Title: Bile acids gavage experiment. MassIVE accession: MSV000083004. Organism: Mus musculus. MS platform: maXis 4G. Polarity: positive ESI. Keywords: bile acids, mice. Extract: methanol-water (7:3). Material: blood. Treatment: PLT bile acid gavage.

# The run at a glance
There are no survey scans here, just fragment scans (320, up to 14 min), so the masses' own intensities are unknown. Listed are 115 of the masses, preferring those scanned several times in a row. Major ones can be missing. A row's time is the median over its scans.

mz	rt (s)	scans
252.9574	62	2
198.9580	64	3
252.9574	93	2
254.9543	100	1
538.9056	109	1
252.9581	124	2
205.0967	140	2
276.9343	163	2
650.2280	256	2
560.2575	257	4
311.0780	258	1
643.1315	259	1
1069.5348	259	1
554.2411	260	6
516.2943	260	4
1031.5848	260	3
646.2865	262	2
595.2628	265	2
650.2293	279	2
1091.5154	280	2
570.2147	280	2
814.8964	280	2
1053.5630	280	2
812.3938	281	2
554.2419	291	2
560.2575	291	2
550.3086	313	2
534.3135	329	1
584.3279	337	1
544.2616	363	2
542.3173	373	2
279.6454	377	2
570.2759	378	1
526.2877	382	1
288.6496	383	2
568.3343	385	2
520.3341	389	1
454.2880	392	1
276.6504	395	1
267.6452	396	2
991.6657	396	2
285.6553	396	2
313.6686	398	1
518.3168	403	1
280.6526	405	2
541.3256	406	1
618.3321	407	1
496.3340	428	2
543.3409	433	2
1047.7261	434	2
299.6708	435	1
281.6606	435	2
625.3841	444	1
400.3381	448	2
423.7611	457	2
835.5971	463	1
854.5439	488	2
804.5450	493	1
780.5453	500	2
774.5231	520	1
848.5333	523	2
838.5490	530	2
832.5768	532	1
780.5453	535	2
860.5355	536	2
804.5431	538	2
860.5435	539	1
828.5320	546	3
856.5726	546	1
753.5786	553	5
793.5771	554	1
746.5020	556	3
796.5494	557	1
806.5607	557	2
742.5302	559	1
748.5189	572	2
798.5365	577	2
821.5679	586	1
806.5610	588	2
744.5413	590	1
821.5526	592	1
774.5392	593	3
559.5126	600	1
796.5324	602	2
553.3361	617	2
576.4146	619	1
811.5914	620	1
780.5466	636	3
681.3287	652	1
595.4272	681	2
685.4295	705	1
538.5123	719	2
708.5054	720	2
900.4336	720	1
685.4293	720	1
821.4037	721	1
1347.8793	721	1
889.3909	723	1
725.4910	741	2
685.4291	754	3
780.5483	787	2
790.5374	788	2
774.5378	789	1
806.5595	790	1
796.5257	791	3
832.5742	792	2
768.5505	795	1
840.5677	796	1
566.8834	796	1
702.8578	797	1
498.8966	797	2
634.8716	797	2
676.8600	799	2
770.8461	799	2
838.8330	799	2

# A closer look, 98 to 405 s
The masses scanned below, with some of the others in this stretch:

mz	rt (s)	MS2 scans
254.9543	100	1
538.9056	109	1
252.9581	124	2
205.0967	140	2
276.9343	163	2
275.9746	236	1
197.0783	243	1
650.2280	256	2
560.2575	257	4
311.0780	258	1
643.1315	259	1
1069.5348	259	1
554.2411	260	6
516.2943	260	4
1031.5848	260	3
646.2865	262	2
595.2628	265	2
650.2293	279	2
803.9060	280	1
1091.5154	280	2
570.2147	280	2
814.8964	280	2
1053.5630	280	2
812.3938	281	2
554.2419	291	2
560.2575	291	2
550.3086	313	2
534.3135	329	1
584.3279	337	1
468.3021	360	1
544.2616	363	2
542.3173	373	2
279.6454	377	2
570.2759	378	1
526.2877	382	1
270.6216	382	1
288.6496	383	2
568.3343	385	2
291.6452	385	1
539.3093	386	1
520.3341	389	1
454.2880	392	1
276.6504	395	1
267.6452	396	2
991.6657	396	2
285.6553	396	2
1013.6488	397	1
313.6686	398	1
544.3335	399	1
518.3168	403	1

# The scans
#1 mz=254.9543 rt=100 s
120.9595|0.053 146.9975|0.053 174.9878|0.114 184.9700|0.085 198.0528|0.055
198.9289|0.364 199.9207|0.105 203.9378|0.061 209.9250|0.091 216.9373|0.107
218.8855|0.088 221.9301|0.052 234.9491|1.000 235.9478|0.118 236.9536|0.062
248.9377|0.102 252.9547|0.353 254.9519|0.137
Reads as inorganic or metal-containing ion. (p = 0.80)

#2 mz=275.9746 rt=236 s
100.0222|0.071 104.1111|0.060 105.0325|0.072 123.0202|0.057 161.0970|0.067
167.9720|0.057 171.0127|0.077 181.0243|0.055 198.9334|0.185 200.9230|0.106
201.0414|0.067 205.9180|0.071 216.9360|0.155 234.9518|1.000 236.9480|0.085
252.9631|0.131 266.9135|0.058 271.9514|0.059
Reads as inorganic or metal-containing ion. (p = 0.80)

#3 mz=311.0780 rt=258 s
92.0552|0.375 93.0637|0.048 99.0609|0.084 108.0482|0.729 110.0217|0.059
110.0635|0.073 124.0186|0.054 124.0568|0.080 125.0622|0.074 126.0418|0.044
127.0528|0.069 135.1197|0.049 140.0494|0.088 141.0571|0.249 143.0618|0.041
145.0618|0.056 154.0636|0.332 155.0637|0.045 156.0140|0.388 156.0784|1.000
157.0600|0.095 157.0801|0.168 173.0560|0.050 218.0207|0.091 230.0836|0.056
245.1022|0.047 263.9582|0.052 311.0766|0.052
Likely Sulfadimethoxine, COc1cc(NS(=O)(=O)c2ccc(N)cc2)nc(OC)n1 (C12H14N4O4S, [M+H]+). (p = 0.77).
Peak assignments:
245.1022 C12H13N4O2+ loss of H2O2S
173.0560 C6H9N2O4+
157.0600 C6H9N2O3+
155.0637 C7H11N2S+
145.0618 C5H9N2O3+
141.0571 C10H7N+•
108.0482 C3H10NOS+
Possible structures for C12H14N4O4S [M+H]+ (probability):
Sulfadimethoxine, COc1cc(NS(=O)(=O)c2ccc(N)cc2)nc(OC)n1 77%
Sulfadoxine, COc1ncnc(NS(=O)(=O)c2ccc(N)cc2)c1OC 8%
sulphamoprine, COc1cc(OC)nc(NS(=O)(=O)c2ccc(N)cc2)n1 7%
none of these 8%

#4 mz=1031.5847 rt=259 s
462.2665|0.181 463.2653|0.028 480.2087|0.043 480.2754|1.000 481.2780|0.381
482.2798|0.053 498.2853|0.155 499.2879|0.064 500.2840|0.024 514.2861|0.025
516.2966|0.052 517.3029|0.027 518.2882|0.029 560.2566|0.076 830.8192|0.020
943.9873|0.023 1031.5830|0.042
The ion is C52H91N2O14S2+. (p = 0.94)

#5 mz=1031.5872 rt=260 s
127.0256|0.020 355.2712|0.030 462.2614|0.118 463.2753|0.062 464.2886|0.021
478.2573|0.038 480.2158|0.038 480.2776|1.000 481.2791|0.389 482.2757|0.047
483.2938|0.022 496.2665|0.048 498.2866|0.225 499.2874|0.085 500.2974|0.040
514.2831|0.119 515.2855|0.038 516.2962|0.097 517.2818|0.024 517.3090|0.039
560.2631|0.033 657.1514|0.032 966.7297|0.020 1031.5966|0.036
The ion is C52H91N2O14S2+. (p = 1.00)

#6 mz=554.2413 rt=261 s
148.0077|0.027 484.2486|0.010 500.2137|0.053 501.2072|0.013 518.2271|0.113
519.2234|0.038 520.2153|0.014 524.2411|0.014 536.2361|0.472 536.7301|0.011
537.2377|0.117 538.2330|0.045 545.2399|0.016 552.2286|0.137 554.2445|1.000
Level 4: C26H30F2N9O3+.
Peak assignments:
554.2445 precursor
536.2361 C26H28F2N9O2+ loss of H2O
519.2234 C26H28FN8O3+ loss of H2FN
518.2271 C26H26F2N9O+ loss of 2 H2O
500.2137 C26H24F2N9+ loss of 3 H2O

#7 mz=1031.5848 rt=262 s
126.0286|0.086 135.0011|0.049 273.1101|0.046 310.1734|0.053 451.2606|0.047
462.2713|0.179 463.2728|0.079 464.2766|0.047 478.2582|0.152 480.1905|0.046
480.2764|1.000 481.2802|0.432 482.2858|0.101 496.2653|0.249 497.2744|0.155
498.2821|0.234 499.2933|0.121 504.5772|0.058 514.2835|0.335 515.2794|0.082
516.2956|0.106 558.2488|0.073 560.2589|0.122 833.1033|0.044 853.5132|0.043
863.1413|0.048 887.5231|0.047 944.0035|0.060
The ion is C52H91N2O14S2+. (p = 1.00) Likely class: Steroids and steroid derivatives.

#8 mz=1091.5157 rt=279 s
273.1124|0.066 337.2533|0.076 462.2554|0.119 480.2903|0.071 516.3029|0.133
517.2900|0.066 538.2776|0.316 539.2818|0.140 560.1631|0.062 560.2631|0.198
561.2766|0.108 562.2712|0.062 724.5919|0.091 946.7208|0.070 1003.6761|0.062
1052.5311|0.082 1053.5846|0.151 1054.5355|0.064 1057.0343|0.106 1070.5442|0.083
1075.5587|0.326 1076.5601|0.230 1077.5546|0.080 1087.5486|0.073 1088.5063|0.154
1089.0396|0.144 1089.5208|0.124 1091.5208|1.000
Tentative composition C52H89KN2NaO14S2+. Another ion of the same compound would help confirm this. Much of the strong signal is not assigned to this ion.

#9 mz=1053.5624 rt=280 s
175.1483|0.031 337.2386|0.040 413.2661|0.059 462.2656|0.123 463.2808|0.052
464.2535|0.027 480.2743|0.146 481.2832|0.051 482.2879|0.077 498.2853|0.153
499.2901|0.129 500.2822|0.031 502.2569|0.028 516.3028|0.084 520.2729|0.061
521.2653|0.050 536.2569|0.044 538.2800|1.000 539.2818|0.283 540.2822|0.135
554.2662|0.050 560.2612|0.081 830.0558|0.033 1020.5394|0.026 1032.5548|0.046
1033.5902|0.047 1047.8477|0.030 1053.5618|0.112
The ion is C52H90N2NaO14S2+. Much of the strong signal is not assigned to this ion.

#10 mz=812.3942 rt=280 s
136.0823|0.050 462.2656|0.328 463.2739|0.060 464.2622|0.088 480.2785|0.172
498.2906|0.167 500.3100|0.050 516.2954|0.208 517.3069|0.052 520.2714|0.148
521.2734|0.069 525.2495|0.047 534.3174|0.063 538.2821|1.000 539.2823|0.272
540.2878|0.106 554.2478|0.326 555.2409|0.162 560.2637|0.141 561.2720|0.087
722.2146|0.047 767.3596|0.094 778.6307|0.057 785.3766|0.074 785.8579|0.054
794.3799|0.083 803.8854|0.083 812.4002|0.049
Tentative composition C40H62NO16+. This scan alone may not settle the call. (p = 0.53).
Peak assignments:
812.4002 precursor
560.2637 C30H40O10+•
555.2409 C27H39O12+
554.2478 C23H40NO14+
539.2823 C28H43O10+
538.2821 C28H42O10+•
516.2954 C29H42NO7+
500.3100 C22H46NO11+
498.2906 C22H44NO11+
462.2656 C26H38O7+•

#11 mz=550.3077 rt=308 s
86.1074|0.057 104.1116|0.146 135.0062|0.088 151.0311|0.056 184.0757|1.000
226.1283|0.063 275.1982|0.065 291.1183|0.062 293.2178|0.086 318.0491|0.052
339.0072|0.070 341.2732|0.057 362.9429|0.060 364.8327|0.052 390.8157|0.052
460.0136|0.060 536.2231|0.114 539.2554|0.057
Likely formula C26H48NO9P ([M+H]+, ion C26H49NO9P+). This scan alone may not settle the call. (p = 0.79).
Peak assignments:
226.1283 C8H20NO6+

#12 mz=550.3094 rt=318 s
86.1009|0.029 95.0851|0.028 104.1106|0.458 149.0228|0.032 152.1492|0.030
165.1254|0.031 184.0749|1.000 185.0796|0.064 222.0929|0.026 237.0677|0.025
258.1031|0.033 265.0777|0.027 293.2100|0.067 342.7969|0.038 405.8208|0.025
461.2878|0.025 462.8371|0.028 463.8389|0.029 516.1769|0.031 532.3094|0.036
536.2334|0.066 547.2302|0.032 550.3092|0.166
Likely formula C26H48NO9P ([M+H]+, ion C26H49NO9P+). This scan alone may not settle the call. (p = 0.82).
Peak assignments:
550.3092 precursor
293.2100 C18H29O3+

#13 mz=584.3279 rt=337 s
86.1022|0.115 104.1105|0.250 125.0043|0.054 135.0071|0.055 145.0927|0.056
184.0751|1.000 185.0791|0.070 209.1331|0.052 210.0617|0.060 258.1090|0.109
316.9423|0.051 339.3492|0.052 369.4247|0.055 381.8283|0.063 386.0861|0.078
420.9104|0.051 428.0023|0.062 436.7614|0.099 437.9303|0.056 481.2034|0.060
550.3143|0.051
Tentatively the lipid PC 22:5 (C30H50NO8P, [M+H]+). This scan alone may not settle the call. (p = 0.65).
Peak assignments:
258.1090 C8H21NO6P+
209.1331 C16H17+

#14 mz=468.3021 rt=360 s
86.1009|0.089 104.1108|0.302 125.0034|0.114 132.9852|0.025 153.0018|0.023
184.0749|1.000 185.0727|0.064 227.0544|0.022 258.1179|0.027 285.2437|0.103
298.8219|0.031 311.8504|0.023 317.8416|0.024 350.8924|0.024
The ion is C22H47NO7P+. (p = 1.00).
Peak assignments:
285.2437 C17H33O3+

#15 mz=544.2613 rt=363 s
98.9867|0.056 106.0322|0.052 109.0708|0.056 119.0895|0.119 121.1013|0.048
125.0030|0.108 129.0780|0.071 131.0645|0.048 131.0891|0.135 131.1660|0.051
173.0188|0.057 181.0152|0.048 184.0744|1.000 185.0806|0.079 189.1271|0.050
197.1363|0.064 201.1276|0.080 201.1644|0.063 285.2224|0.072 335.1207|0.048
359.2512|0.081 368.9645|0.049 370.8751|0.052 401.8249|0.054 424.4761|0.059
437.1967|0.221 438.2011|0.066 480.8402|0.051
Tentatively the lipid LPS 20:5 (C26H42NO9P, [M+H]+). This scan alone may not settle the call. (p = 0.64).
Peak assignments:
285.2224 C20H29O+
201.1644 C15H21+
201.1276 C14H17O+
189.1271 C13H17O+
121.1013 C9H13+

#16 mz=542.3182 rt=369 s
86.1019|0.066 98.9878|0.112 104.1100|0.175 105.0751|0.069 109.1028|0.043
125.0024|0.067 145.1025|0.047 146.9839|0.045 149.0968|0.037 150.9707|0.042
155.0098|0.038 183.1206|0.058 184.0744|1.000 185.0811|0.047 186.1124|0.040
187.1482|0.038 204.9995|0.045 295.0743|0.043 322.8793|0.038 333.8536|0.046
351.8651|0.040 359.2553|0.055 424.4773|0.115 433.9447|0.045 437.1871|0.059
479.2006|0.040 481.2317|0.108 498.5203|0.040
Tentatively the lipid LPC 20:5 (C28H48NO7P, [M+H]+). (p = 0.56).
Peak assignments:
185.0811 C9H13O4+
146.9839 C4H4O4P+
145.1025 C11H13+

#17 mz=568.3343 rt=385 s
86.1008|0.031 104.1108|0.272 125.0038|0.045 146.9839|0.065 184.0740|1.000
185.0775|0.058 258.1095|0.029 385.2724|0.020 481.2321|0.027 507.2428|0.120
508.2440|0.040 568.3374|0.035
Probably LPC 22:6, C30H50NO7P, as [M+H]+. (p = 0.82).
Peak assignments:
568.3374 precursor
146.9839 C4H4O4P+

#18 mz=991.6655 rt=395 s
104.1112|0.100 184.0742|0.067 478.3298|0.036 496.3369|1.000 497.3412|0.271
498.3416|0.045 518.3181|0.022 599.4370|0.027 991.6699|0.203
The ion is C48H101N2O14P2+. (p = 0.98)

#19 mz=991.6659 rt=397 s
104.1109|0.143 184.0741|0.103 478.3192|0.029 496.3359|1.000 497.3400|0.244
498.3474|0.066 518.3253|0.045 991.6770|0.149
The ion is C48H101N2O14P2+. (p = 0.98) Likely class: Glycerophospholipids.

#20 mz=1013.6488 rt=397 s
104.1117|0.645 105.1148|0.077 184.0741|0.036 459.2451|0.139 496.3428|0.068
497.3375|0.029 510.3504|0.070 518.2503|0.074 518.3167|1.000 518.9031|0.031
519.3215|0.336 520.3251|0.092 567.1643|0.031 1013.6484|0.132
The ion is C48H100N2NaO14P2+. (p = 0.99)

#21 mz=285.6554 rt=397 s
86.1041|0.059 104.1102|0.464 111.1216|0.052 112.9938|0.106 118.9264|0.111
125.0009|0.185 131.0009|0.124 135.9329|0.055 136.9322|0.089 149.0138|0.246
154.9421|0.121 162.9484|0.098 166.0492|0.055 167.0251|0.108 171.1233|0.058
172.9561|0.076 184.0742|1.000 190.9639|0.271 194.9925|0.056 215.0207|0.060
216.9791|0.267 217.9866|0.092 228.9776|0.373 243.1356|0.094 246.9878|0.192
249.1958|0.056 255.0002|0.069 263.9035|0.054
Reads as inorganic or metal-containing ion. This scan alone may not settle the call. (p = 0.67)

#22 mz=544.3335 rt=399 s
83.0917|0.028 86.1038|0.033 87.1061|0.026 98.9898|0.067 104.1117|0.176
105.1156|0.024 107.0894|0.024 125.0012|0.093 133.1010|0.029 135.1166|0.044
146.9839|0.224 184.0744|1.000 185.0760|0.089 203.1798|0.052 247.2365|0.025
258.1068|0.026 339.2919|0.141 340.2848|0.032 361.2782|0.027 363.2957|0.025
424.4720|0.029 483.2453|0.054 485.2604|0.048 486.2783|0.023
The ion is C26H52NNaO7P+. (p = 0.95).
Peak assignments:
339.2919 C21H39O3+
203.1798 C15H23+
146.9839 C4H4O4P+
135.1166 C10H15+

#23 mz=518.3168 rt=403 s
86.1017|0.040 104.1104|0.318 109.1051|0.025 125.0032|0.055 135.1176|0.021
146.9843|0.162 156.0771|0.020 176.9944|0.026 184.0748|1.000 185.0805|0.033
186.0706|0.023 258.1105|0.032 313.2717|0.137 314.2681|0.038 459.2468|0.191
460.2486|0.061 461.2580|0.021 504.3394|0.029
The ion is C24H50NNaO7P+. (p = 1.00). Likely class: Glycerophospholipids.
Peak assignments:
459.2468 C21H41NaO7P+ loss of C3H9N
146.9843 C4H4O4P+

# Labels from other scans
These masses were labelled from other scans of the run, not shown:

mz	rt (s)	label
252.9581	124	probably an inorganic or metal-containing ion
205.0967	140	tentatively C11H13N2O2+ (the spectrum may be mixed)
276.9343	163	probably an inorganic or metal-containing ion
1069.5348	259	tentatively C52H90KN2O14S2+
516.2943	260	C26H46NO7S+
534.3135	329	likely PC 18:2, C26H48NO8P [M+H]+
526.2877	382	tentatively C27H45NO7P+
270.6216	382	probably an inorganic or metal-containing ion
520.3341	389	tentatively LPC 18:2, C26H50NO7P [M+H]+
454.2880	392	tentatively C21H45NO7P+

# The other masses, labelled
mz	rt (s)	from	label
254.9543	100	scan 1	probably an inorganic or metal-containing ion
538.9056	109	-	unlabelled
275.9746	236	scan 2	probably an inorganic or metal-containing ion
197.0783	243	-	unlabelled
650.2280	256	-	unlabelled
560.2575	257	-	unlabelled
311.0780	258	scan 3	likely Sulfadimethoxine, C12H14N4O4S [M+H]+, often an added standard
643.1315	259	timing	probably [2M+Na]+ of the molecule that gives 311.0780 (likely Sulfadimethoxine), often an added standard
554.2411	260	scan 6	C26H30F2N9O3+
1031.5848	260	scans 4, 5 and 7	C52H91N2O14S2+
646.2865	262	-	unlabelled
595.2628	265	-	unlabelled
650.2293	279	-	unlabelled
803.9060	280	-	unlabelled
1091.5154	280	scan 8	tentatively C52H89KN2NaO14S2+ (the spectrum may be mixed)
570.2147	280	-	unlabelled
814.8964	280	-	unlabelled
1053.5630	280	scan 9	probably C52H90N2NaO14S2+ (the spectrum may be mixed)
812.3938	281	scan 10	tentatively C40H62NO16+
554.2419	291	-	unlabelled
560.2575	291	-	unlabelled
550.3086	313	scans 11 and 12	probably C26H48NO9P [M+H]+
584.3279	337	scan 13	tentatively PC 22:5, C30H50NO8P [M+H]+
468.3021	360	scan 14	C22H47NO7P+
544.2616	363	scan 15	tentatively LPS 20:5, C26H42NO9P [M+H]+
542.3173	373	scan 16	tentatively LPC 20:5, C28H48NO7P [M+H]+
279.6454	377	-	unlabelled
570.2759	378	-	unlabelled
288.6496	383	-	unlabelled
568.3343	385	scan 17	likely LPC 22:6, C30H50NO7P [M+H]+
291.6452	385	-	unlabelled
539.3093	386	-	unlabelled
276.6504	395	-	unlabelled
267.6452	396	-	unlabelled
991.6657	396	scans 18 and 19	C48H101N2O14P2+
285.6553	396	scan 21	probably an inorganic or metal-containing ion
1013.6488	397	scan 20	C48H100N2NaO14P2+
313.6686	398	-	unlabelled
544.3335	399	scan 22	C26H52NNaO7P+
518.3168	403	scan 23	C24H50NNaO7P+

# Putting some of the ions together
- At 258 s, 2 masses probably come from one molecule, likely Sulfadimethoxine (C12H14N4O4S), often an added standard: 311.0780 [M+H]+ and 643.1315 [2M+Na]+.